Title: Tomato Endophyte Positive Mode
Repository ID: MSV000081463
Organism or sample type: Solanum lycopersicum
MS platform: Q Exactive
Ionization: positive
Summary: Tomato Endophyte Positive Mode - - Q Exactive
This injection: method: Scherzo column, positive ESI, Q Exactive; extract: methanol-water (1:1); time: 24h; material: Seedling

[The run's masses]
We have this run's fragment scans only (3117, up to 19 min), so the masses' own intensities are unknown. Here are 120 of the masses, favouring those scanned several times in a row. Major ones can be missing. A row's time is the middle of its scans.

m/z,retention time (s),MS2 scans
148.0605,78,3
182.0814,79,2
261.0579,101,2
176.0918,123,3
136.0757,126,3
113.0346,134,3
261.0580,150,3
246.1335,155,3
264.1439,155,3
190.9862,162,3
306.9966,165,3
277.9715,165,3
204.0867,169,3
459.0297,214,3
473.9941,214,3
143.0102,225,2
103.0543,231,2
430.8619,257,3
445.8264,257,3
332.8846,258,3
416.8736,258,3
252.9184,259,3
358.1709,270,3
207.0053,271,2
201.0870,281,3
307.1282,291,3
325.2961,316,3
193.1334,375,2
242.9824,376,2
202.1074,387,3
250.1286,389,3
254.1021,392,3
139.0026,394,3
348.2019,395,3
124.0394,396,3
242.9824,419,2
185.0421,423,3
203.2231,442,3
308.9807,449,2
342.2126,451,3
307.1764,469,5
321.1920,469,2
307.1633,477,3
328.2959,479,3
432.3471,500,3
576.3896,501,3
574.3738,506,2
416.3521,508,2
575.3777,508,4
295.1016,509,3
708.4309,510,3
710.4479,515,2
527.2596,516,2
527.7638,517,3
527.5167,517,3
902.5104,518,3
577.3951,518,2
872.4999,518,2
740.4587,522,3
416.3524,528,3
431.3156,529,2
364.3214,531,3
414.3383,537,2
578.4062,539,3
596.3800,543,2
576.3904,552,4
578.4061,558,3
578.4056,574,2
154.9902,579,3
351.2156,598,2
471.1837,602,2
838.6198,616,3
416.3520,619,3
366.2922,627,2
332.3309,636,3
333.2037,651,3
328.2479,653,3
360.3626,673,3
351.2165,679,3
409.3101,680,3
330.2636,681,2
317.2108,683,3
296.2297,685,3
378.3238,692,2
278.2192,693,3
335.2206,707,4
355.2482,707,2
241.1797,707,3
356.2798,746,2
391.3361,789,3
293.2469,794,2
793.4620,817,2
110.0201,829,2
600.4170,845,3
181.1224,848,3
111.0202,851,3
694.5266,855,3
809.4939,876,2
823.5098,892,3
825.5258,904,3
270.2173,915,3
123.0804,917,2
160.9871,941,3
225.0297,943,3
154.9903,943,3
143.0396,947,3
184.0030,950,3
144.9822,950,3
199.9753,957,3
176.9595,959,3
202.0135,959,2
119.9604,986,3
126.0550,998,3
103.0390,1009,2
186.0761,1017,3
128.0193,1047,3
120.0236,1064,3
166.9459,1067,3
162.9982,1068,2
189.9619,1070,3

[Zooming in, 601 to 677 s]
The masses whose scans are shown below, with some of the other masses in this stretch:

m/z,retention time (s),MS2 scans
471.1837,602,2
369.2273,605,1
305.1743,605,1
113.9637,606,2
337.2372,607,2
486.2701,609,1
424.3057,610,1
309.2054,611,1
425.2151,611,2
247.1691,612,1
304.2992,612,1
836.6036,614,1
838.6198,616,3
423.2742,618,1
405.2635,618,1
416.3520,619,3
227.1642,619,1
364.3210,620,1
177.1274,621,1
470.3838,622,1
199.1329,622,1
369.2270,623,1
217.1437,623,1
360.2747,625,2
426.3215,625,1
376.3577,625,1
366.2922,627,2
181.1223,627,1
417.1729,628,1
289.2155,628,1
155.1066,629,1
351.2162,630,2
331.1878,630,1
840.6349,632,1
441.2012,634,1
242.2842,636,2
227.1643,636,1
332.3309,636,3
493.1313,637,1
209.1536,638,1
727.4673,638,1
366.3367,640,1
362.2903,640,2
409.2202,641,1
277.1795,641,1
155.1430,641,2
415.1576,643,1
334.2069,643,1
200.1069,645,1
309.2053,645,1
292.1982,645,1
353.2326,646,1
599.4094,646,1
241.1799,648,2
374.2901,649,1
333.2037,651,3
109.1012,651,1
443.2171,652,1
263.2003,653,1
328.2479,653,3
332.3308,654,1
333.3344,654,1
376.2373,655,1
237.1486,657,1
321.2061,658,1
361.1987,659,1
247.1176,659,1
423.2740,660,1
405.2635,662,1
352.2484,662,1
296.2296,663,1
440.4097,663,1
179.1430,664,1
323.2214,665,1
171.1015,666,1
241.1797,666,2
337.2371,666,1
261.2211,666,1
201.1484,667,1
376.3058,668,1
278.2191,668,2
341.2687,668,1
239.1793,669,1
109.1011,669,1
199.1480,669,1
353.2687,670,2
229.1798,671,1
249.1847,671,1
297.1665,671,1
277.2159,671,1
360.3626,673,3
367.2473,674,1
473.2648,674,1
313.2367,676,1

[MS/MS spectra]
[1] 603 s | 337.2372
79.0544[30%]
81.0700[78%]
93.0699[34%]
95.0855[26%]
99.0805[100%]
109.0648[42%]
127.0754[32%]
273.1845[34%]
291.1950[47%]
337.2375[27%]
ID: The ion is C20H33O4+.
Fragment ions:
79.0544 = C6H7+
81.0700 = C6H9+
93.0699 = C7H9+
95.0855 = C7H11+
99.0805 = C6H11O+
109.0648 = C7H9O+
127.0754 = C7H11O2+
273.1845 = C18H25O2+
291.1950 = C18H27O3+
337.2375 = C20H33O4+ (precursor)

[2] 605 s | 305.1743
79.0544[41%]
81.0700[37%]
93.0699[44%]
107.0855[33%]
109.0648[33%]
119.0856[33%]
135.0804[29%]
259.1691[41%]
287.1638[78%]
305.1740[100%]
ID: The ion is C18H25O4+.
Fragment ions:
79.0544 = C6H7+
81.0700 = C6H9+
93.0699 = C7H9+
107.0855 = C8H11+
109.0648 = C7H9O+
119.0856 = C9H11+
135.0804 = C9H11O+
259.1691 = C17H23O2+
287.1638 = C18H23O3+
305.1740 = C18H25O4+ (precursor)

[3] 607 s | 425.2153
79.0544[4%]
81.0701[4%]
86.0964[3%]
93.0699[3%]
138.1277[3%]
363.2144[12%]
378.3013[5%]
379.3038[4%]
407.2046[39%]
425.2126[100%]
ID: Ion C20H34NaO8+, likely [M+Na]+ of C20H34O8; structure open.
Fragment ions:
79.0544 = C6H7+
81.0701 = C6H9+
93.0699 = C7H9+
363.2144 = C19H32NaO5+
407.2046 = C20H32NaO7+
425.2126 = C20H34NaO8+ (precursor)

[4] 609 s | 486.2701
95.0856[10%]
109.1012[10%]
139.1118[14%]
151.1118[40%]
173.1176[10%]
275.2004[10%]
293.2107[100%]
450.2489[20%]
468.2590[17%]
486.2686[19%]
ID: The ion is C24H40NO9+.
Fragment ions:
95.0856 = C7H11+
109.1012 = C8H13+
139.1118 = C9H15O+
151.1118 = C10H15O+
173.1176 = C9H17O3+
275.2004 = C18H27O2+
293.2107 = C18H29O3+
450.2489 = C24H36NO7+
468.2590 = C24H38NO8+
486.2686 = C24H40NO9+ (precursor)

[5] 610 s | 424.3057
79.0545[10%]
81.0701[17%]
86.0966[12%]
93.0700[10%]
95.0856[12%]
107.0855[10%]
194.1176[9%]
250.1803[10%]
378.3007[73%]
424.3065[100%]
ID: The ion is C24H42NO5+.
Fragment ions:
79.0545 = C6H7+
81.0701 = C6H9+
86.0966 = C5H12N+
93.0700 = C7H9+
95.0856 = C7H11+
107.0855 = C8H11+
194.1176 = C11H16NO2+
250.1803 = C15H24NO2+
378.3007 = C23H40NO3+
424.3065 = C24H42NO5+ (precursor)

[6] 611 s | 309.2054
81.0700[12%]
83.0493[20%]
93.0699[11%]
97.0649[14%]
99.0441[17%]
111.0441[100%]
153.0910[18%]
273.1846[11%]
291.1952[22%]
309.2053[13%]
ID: Tentatively the lipid FA 18:4;O2 (C18H28O4, [M+H]+).
Fragment ions:
81.0700 = C6H9+
83.0493 = C5H7O+
93.0699 = C7H9+
97.0649 = C6H9O+
99.0441 = C5H7O2+
111.0441 = C6H7O2+
153.0910 = C9H13O2+
273.1846 = C18H25O2+
291.1952 = C18H27O3+
309.2053 = C18H29O4+ (precursor)

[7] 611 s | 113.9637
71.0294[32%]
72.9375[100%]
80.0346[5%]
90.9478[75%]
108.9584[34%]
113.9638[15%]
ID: Probably not a sample metabolite as such: iron adduct ion, FeC2H4NO+.

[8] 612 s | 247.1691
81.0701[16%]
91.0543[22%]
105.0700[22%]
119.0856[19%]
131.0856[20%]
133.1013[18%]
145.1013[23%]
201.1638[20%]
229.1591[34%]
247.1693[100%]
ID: The ion is C16H23O2+.
Fragment ions:
81.0701 = C6H9+
91.0543 = C7H7+
105.0700 = C8H9+
119.0856 = C9H11+
131.0856 = C10H11+
133.1013 = C10H13+
145.1013 = C11H13+
201.1638 = C15H21+
229.1591 = C16H21O+
247.1693 = C16H23O2+ (precursor)

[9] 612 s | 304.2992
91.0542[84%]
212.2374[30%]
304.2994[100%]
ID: Benzododecinium, CCCCCCCCCCCC[N+](C)(C)Cc1ccccc1 or a close isomer (C21H38N, [M]+). Likely class: Benzene and substituted derivatives.
Fragment ions:
91.0542 = C7H7+
212.2374 = C14H30N+
304.2994 = C21H38N+ (precursor)

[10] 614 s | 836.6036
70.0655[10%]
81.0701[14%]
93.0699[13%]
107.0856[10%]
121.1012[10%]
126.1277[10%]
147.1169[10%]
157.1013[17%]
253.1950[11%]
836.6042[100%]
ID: Small ions: 157.1013 C12H13+, 147.1169 C11H15+, 126.1277 C8H16N+, 121.1012 C9H13+, 107.0856 C8H11+, 93.0699 C7H9+, 81.0701 C6H9+, 70.0655 C4H8N+. Formula: undetermined. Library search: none.

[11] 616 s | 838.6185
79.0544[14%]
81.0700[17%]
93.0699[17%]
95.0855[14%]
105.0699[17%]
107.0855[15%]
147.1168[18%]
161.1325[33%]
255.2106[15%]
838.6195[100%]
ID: Small ions: 161.1325 C12H17+, 147.1168 C11H15+, 107.0855 C8H11+, 105.0699 C8H9+, 95.0855 C7H11+, 93.0699 C7H9+, 81.0700 C6H9+, 79.0544 C6H7+. Formula: undetermined. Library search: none.

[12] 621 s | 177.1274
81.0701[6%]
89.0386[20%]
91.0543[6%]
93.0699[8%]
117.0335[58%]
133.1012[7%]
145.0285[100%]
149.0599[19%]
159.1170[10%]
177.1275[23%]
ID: The ion is C12H17O+. Some main peaks are unassigned, so the spectrum may be mixed.

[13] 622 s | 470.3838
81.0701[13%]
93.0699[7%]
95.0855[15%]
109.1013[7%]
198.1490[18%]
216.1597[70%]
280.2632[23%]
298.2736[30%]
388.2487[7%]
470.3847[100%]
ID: Best ion formula, uncertain: C27H52NO5+.
Fragment ions:
81.0701 = C6H9+
93.0699 = C7H9+
95.0855 = C7H11+
109.1013 = C8H13+
198.1490 = C11H20NO2+
216.1597 = C11H22NO3+
280.2632 = C18H34NO+
298.2736 = C18H36NO2+
470.3847 = C27H52NO5+ (precursor)

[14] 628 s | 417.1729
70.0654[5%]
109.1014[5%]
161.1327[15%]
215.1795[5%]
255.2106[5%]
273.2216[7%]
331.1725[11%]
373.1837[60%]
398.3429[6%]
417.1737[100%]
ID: Best ion formula, uncertain: C17H30NaO10+.
Fragment ions:
109.1014 = C8H13+
161.1327 = C12H17+
331.1725 = C14H28NaO7+
373.1837 = C16H30NaO8+
417.1737 = C17H30NaO10+ (precursor)

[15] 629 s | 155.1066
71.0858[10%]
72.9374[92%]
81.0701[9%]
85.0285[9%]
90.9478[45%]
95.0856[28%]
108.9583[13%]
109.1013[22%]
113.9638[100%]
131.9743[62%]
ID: Ion C9H15O2+, likely [M+H]+ of C9H14O2; structure open. Some main peaks are unassigned, so the spectrum may be mixed.

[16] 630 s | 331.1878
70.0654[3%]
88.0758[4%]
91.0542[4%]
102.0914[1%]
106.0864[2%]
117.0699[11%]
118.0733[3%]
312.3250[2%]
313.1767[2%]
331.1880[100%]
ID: Precursor loses H2O to 313.1767. Small ions: 117.0699 C9H9+, 106.0864 C4H12NO2+, 102.0914 C5H12NO+, 91.0542 C7H7+, 88.0758 C4H10NO+, 70.0654 C4H8N+. Formula: undetermined. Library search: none.

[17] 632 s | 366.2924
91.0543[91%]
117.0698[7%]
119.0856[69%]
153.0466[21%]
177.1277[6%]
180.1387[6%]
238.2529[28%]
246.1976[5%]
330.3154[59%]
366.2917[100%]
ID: Ion C23H41ClN+, likely [M+H]+ of C23H40ClN; structure open.
Fragment ions:
91.0543 = C7H7+
117.0698 = C9H9+
119.0856 = C9H11+
153.0466 = C9H10Cl+
238.2529 = C16H32N+
246.1976 = C14H29ClN+
330.3154 = C23H40N+
366.2917 = C23H41ClN+ (precursor)

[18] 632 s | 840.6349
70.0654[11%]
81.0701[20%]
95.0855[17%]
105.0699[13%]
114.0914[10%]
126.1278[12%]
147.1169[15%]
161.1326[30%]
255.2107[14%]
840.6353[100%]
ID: Small ions: 161.1326 C12H17+, 147.1169 C11H15+, 126.1278 C8H16N+, 114.0914 C6H12NO+, 105.0699 C8H9+, 95.0855 C7H11+, 81.0701 C6H9+, 70.0654 C4H8N+. Formula: undetermined. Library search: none.

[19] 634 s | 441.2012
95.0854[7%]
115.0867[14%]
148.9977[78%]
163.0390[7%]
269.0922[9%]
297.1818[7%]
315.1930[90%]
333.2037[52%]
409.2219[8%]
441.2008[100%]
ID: Best ion formula, uncertain: C24H29N2O6+. This spectrum alone may not be enough to confirm it.

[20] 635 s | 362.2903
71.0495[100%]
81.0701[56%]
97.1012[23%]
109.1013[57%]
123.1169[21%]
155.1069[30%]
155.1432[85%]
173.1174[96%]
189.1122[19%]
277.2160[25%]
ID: Tentatively the lipid FA 19:1;O3 (C19H36O5, [M+NH4]+).
Fragment ions:
71.0495 = C4H7O+
81.0701 = C6H9+
97.1012 = C7H13+
109.1013 = C8H13+
123.1169 = C9H15+
155.1069 = C9H15O2+
155.1432 = C10H19O+
173.1174 = C9H17O3+
189.1122 = C9H17O4+
277.2160 = C18H29O2+

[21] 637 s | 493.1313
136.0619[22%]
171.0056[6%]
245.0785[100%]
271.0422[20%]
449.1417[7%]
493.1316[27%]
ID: Ion C21H26NaO12+, likely [M+Na]+ of C21H26O12; structure open.
Fragment ions:
245.0785 = C12H14NaO4+
271.0422 = C9H12NaO8+
449.1417 = C20H26NaO10+
493.1316 = C21H26NaO12+ (precursor)
Ranked candidates for C21H26O12 [M+Na]+:
CCCCOC(=O)c1ccccc1C(=O)OC1OC(COC(=O)CC(=O)O)C(O)C(O)C1O (in silico) (14%)
something else (86%)

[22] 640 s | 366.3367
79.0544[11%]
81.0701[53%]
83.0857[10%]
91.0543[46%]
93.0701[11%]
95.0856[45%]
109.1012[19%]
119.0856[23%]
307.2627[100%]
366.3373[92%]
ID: The ion is C23H44NO2+.
Fragment ions:
79.0544 = C6H7+
81.0701 = C6H9+
83.0857 = C6H11+
91.0543 = C7H7+
93.0701 = C7H9+
95.0856 = C7H11+
109.1012 = C8H13+
119.0856 = C9H11+
307.2627 = C20H35O2+
366.3373 = C23H44NO2+ (precursor)

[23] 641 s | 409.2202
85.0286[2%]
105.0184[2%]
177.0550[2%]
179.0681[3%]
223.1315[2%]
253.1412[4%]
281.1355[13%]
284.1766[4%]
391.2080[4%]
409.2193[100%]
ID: Ion C20H34NaO7+, likely [M+Na]+ of C20H34O7; structure open.
Fragment ions:
85.0286 = C4H5O2+
105.0184 = C3H5O4+
177.0550 = C10H9O3+
179.0681 = C8H12NaO3+
223.1315 = C11H20NaO3+
253.1412 = C12H22NaO4+
281.1355 = C13H22NaO5+
284.1766 = C19H24O2+•
391.2080 = C20H32NaO6+
409.2193 = C20H34NaO7+ (precursor)

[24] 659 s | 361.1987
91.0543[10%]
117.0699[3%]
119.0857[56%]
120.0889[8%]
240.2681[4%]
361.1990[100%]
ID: Best ion formula, uncertain: C19H30NaO5+.
Fragment ions:
91.0543 = C7H7+
117.0699 = C9H9+
119.0857 = C9H11+
361.1990 = C19H30NaO5+ (precursor)
Ranked candidates for C19H30O5 [M+Na]+:
Shiromodiol diacetate, CC(=O)OC1CC(C)=CCCC2(C)OC2C(OC(C)=O)C1C(C)C (10%)
something else (90%)

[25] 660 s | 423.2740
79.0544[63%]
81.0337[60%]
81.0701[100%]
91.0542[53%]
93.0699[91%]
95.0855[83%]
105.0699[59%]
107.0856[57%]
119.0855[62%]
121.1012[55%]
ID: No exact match. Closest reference: Dihydrotestosterone, CC12CCC3C(CCC4CC(=O)CCC43C)C1CCC2O ([M+H]+ 291.2319), shifted by +132.0423 (+C5H8O4). So [M+H]+ of C24H38O6. Treat the relationship as a lead only.
Fragment ions:
79.0544 = C6H7+
81.0701 = C6H9+
91.0542 = C7H7+
93.0699 = C7H9+
95.0855 = C7H11+
105.0699 = C8H9+
107.0856 = C8H11+
119.0855 = C9H11+
121.1012 = C9H13+

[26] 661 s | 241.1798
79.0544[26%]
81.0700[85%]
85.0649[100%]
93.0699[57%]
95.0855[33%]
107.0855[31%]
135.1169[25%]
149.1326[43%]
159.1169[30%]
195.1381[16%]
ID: The ion is C14H25O3+.
Fragment ions:
79.0544 = C6H7+
81.0700 = C6H9+
85.0649 = C5H9O+
93.0699 = C7H9+
95.0855 = C7H11+
107.0855 = C8H11+
135.1169 = C10H15+
149.1326 = C11H17+
159.1169 = C12H15+
195.1381 = C12H19O2+

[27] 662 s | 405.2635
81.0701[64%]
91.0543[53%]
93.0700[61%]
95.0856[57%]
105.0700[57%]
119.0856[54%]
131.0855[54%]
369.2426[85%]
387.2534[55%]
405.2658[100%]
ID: Appears at about the same time as scan 25, and together they fit one molecule, C24H38O6, as [M+H]+ there and [M+H-H2O]+ here. The ion is then C24H37O5+.
Fragment ions:
81.0701 = C6H9+
91.0543 = C7H7+
93.0700 = C7H9+
95.0856 = C7H11+
105.0700 = C8H9+
119.0856 = C9H11+
131.0855 = C10H11+
369.2426 = C24H33O3+
387.2534 = C24H35O4+
405.2658 = C24H37O5+ (precursor)

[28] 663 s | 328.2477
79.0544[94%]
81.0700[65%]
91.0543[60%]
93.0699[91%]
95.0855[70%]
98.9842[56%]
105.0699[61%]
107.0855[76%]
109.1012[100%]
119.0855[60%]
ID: The ion is C18H34NO4+.
Fragment ions:
79.0544 = C6H7+
81.0700 = C6H9+
91.0543 = C7H7+
93.0699 = C7H9+
95.0855 = C7H11+
105.0699 = C8H9+
107.0855 = C8H11+
109.1012 = C8H13+
119.0855 = C9H11+

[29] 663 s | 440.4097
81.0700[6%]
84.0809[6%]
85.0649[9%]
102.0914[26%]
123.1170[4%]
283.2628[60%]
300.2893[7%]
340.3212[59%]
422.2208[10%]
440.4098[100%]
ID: Ion C27H54NO3+, likely [M+H]+ of C27H53NO3; structure open. Likely class: Fatty Acyls.
Fragment ions:
81.0700 = C6H9+
84.0809 = C5H10N+
85.0649 = C5H9O+
102.0914 = C5H12NO+
123.1170 = C9H15+
283.2628 = C18H35O2+
300.2893 = C18H38NO2+
340.3212 = C21H42NO2+
440.4098 = C27H54NO3+ (precursor)
Ranked candidates for C27H53NO3 [M+H]+:
CCCCCCCCCCCCCCCC(=O)OCCN1C(C)(C)CC(O)CC1(C)C (in silico) (20%)
something else (80%)

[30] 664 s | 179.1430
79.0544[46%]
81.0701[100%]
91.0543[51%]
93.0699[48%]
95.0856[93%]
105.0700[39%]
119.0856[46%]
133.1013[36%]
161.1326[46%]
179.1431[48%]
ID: The ion is C12H19O+.
Fragment ions:
79.0544 = C6H7+
81.0701 = C6H9+
91.0543 = C7H7+
93.0699 = C7H9+
95.0856 = C7H11+
105.0700 = C8H9+
119.0856 = C9H11+
133.1013 = C10H13+
161.1326 = C12H17+
179.1431 = C12H19O+ (precursor)

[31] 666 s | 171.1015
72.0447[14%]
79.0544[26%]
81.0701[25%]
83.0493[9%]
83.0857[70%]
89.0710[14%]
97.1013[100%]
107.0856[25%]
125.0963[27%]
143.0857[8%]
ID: The ion is C9H15O3+.
Fragment ions:
79.0544 = C6H7+
81.0701 = C6H9+
83.0493 = C5H7O+
83.0857 = C6H11+
97.1013 = C7H13+
107.0856 = C8H11+
125.0963 = C8H13O+

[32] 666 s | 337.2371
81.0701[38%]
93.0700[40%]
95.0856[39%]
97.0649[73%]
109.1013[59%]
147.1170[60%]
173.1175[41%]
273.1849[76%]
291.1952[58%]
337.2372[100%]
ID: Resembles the [M+H-H2O]+ spectrum of FA 18:3;O2 (m/z 293.2111); the precursor differs by +C2H4O. Ion formula C20H33O4+. The scaffold is a hypothesis.
Fragment ions:
81.0701 = C6H9+
93.0700 = C7H9+
95.0856 = C7H11+
97.0649 = C6H9O+
109.1013 = C8H13+
147.1170 = C11H15+
337.2372 = C20H33O4+ (precursor)

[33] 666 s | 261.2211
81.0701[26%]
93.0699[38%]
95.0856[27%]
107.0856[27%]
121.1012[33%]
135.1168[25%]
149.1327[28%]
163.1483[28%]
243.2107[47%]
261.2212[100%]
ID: The ion is C18H29O+. Likely class: Fatty Acyls.
Fragment ions:
81.0701 = C6H9+
93.0699 = C7H9+
95.0856 = C7H11+
107.0856 = C8H11+
121.1012 = C9H13+
135.1168 = C10H15+
149.1327 = C11H17+
163.1483 = C12H19+
243.2107 = C18H27+
261.2212 = C18H29O+ (precursor)

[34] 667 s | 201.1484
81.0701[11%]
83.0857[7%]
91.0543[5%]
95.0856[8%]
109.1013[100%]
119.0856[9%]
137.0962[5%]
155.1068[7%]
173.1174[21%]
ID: Ion C11H21O3+, likely [M+H]+ of C11H20O3; structure open. Likely class: Fatty Acyls.
Fragment ions:
81.0701 = C6H9+
83.0857 = C6H11+
91.0543 = C7H7+
95.0856 = C7H11+
109.1013 = C8H13+
119.0856 = C9H11+
137.0962 = C9H13O+
155.1068 = C9H15O2+
173.1174 = C9H17O3+
Ranked candidates for C11H20O3 [M+H]+:
Ethyl 9-oxononanoate, CCOC(=O)CCCCCCCC=O (27%)
something else (73%)

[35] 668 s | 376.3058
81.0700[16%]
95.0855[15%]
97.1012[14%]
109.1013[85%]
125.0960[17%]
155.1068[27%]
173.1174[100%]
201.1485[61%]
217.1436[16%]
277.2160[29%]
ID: Ion C20H42NO5+, likely [M+NH4]+ of C20H38O5; structure open.
Fragment ions:
81.0700 = C6H9+
95.0855 = C7H11+
97.1012 = C7H13+
109.1013 = C8H13+
125.0960 = C8H13O+
155.1068 = C9H15O2+
173.1174 = C9H17O3+
201.1485 = C11H21O3+
217.1436 = C11H21O4+
277.2160 = C18H29O2+

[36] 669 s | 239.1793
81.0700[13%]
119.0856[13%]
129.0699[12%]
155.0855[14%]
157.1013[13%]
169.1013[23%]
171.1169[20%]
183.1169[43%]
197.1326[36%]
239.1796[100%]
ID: The ion is C18H23+.
Fragment ions:
81.0700 = C6H9+
119.0856 = C9H11+
129.0699 = C10H9+
155.0855 = C12H11+
157.1013 = C12H13+
169.1013 = C13H13+
171.1169 = C13H15+
183.1169 = C14H15+
197.1326 = C15H17+
239.1796 = C18H23+ (precursor)

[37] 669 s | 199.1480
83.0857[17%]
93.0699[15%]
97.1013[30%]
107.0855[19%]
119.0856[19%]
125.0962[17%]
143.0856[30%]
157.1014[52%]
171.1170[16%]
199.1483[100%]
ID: The ion is C15H19+.
Fragment ions:
83.0857 = C6H11+
93.0699 = C7H9+
97.1013 = C7H13+
107.0855 = C8H11+
119.0856 = C9H11+
143.0856 = C11H11+
157.1014 = C12H13+
171.1170 = C13H15+
199.1483 = C15H19+ (precursor)

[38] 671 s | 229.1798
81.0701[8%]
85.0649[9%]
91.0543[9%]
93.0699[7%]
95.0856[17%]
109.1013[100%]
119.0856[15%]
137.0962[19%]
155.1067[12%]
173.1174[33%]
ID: The ion is C13H25O3+. Likely class: Fatty Acyls.
Fragment ions:
81.0701 = C6H9+
85.0649 = C5H9O+
91.0543 = C7H7+
93.0699 = C7H9+
95.0856 = C7H11+
109.1013 = C8H13+
119.0856 = C9H11+
155.1067 = C9H15O2+
173.1174 = C9H17O3+

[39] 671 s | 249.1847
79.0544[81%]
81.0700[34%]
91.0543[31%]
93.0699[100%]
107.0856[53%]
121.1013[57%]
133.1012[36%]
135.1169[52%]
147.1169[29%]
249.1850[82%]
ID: The ion is C16H25O2+.
Fragment ions:
79.0544 = C6H7+
81.0700 = C6H9+
91.0543 = C7H7+
93.0699 = C7H9+
107.0856 = C8H11+
121.1013 = C9H13+
133.1012 = C10H13+
135.1169 = C10H15+
147.1169 = C11H15+
249.1850 = C16H25O2+ (precursor)

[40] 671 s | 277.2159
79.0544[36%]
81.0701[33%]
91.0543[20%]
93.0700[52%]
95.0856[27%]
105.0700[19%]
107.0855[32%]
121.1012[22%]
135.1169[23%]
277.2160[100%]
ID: The ion is C18H29O2+.
Fragment ions:
79.0544 = C6H7+
81.0701 = C6H9+
91.0543 = C7H7+
93.0700 = C7H9+
95.0856 = C7H11+
105.0700 = C8H9+
107.0855 = C8H11+
121.1012 = C9H13+
135.1169 = C10H15+
277.2160 = C18H29O2+ (precursor)

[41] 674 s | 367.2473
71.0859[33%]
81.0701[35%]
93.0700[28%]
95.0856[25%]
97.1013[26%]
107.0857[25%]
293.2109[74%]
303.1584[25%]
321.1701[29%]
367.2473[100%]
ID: Best ion formula, uncertain: C21H35O5+.
Fragment ions:
71.0859 = C5H11+
81.0701 = C6H9+
93.0700 = C7H9+
95.0856 = C7H11+
97.1013 = C7H13+
107.0857 = C8H11+
293.2109 = C18H29O3+
367.2473 = C21H35O5+ (precursor)

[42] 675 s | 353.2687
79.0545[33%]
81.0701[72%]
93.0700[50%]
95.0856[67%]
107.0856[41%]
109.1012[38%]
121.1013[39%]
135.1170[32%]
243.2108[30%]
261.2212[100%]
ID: [M+H]+ of MG 18:3, C21H36O4.
Fragment ions:
79.0545 = C6H7+
81.0701 = C6H9+
93.0700 = C7H9+
95.0856 = C7H11+
107.0856 = C8H11+
109.1012 = C8H13+
121.1013 = C9H13+
135.1170 = C10H15+
243.2108 = C18H27+
261.2212 = C18H29O+

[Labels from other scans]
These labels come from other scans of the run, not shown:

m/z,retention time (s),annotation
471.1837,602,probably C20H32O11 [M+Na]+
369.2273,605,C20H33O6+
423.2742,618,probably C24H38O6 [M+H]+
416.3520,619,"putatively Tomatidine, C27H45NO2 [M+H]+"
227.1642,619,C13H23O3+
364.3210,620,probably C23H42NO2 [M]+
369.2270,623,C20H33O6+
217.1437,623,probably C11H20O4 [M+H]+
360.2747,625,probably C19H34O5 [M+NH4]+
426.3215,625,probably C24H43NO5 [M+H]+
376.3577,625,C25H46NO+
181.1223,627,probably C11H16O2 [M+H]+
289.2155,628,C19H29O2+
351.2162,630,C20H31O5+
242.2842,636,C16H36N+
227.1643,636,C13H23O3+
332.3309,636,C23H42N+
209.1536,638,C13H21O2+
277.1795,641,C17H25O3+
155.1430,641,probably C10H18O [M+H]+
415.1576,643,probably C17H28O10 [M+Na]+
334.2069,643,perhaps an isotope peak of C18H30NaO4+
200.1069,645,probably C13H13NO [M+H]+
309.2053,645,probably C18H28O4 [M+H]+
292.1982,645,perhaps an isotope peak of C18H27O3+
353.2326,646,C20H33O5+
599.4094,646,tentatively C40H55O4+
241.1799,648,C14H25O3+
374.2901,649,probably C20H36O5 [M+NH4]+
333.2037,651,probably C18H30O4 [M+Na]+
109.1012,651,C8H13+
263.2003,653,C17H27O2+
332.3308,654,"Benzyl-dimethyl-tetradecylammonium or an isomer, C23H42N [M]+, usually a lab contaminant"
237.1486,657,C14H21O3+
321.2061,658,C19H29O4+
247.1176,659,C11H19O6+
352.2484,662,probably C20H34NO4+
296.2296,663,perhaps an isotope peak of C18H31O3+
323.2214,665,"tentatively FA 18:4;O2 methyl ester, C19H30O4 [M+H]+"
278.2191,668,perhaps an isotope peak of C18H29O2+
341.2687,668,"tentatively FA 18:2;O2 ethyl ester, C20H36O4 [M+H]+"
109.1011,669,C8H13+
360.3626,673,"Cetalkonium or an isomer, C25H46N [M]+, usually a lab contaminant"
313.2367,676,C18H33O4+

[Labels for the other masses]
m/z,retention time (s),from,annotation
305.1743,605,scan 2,C18H25O4+
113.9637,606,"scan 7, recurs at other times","probably an iron adduct ion (perhaps background, or a peak's tail)"
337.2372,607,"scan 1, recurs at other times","C20H33O4+ (perhaps background, or a peak's tail)"
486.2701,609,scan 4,C24H40NO9+
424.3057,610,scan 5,C24H42NO5+
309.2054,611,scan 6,"tentatively FA 18:4;O2, C18H28O4 [M+H]+"
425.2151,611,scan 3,probably C20H34O8 [M+Na]+
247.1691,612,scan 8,C16H23O2+
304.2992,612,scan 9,"Benzododecinium or an isomer, C21H38N [M]+, usually a lab contaminant"
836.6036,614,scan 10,no label
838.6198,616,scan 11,no label
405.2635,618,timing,probably [M+H-H2O]+ of the molecule that gives 423.2742 (C24H38O6)
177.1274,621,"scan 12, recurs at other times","probably C12H17O+ (the spectrum may be mixed) (perhaps background, or a peak's tail)"
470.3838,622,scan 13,tentatively C27H52NO5+
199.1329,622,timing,probably [M+H-H2O]+ of the molecule that gives 217.1437 (C11H20O4)
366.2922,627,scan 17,probably C23H40ClN [M+H]+
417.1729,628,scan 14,tentatively C17H30NaO10+
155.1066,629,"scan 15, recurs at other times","probably C9H14O2 [M+H]+ (the spectrum may be mixed) (perhaps background, or a peak's tail)"
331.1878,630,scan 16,no label
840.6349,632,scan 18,no label
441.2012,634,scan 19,tentatively C24H29N2O6+
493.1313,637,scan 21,probably C21H26O12 [M+Na]+
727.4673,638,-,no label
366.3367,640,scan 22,C23H44NO2+
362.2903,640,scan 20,"tentatively FA 19:1;O3, C19H36O5 [M+NH4]+"
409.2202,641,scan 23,probably C20H34O7 [M+Na]+
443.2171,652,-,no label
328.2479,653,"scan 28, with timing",probably [M+NH4]+ of the molecule that gives 333.2037 (C18H30O4)
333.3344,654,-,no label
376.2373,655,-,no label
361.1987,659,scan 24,tentatively C19H30NaO5+
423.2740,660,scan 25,probably C24H38O6 [M+H]+
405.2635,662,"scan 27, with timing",probably [M+H-H2O]+ of the molecule that gives 423.2740 (C24H38O6)
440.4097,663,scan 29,probably C27H53NO3 [M+H]+
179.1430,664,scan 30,C12H19O+
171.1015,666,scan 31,C9H15O3+
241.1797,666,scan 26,C14H25O3+
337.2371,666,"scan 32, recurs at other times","C20H33O4+ (perhaps background, or a peak's tail)"
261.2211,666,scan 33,C18H29O+
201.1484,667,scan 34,probably C11H20O3 [M+H]+
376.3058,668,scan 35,probably C20H38O5 [M+NH4]+
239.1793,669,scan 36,C18H23+
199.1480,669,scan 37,C15H19+
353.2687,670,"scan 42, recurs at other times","MG 18:3, C21H36O4 [M+H]+ (perhaps background, or a peak's tail)"
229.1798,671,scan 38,C13H25O3+
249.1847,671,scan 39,C16H25O2+
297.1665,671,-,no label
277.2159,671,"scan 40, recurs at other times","C18H29O2+ (perhaps background, or a peak's tail)"
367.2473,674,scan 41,tentatively C21H35O5+
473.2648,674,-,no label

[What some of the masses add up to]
- At 618 s, 2 masses probably come from one molecule, C24H38O6: 423.2742 [M+H]+ and 405.2635 [M+H-H2O]+.
- At 623 s, 2 masses probably come from one molecule, C11H20O4: 217.1437 [M+H]+ and 199.1329 [M+H-H2O]+.
- At 651 s, 2 masses probably come from one molecule, C18H30O4: 333.2037 [M+Na]+ and 328.2479 [M+NH4]+.
- At 660 s, 2 masses probably come from one molecule, C24H38O6: 423.2740 [M+H]+ and 405.2635 [M+H-H2O]+.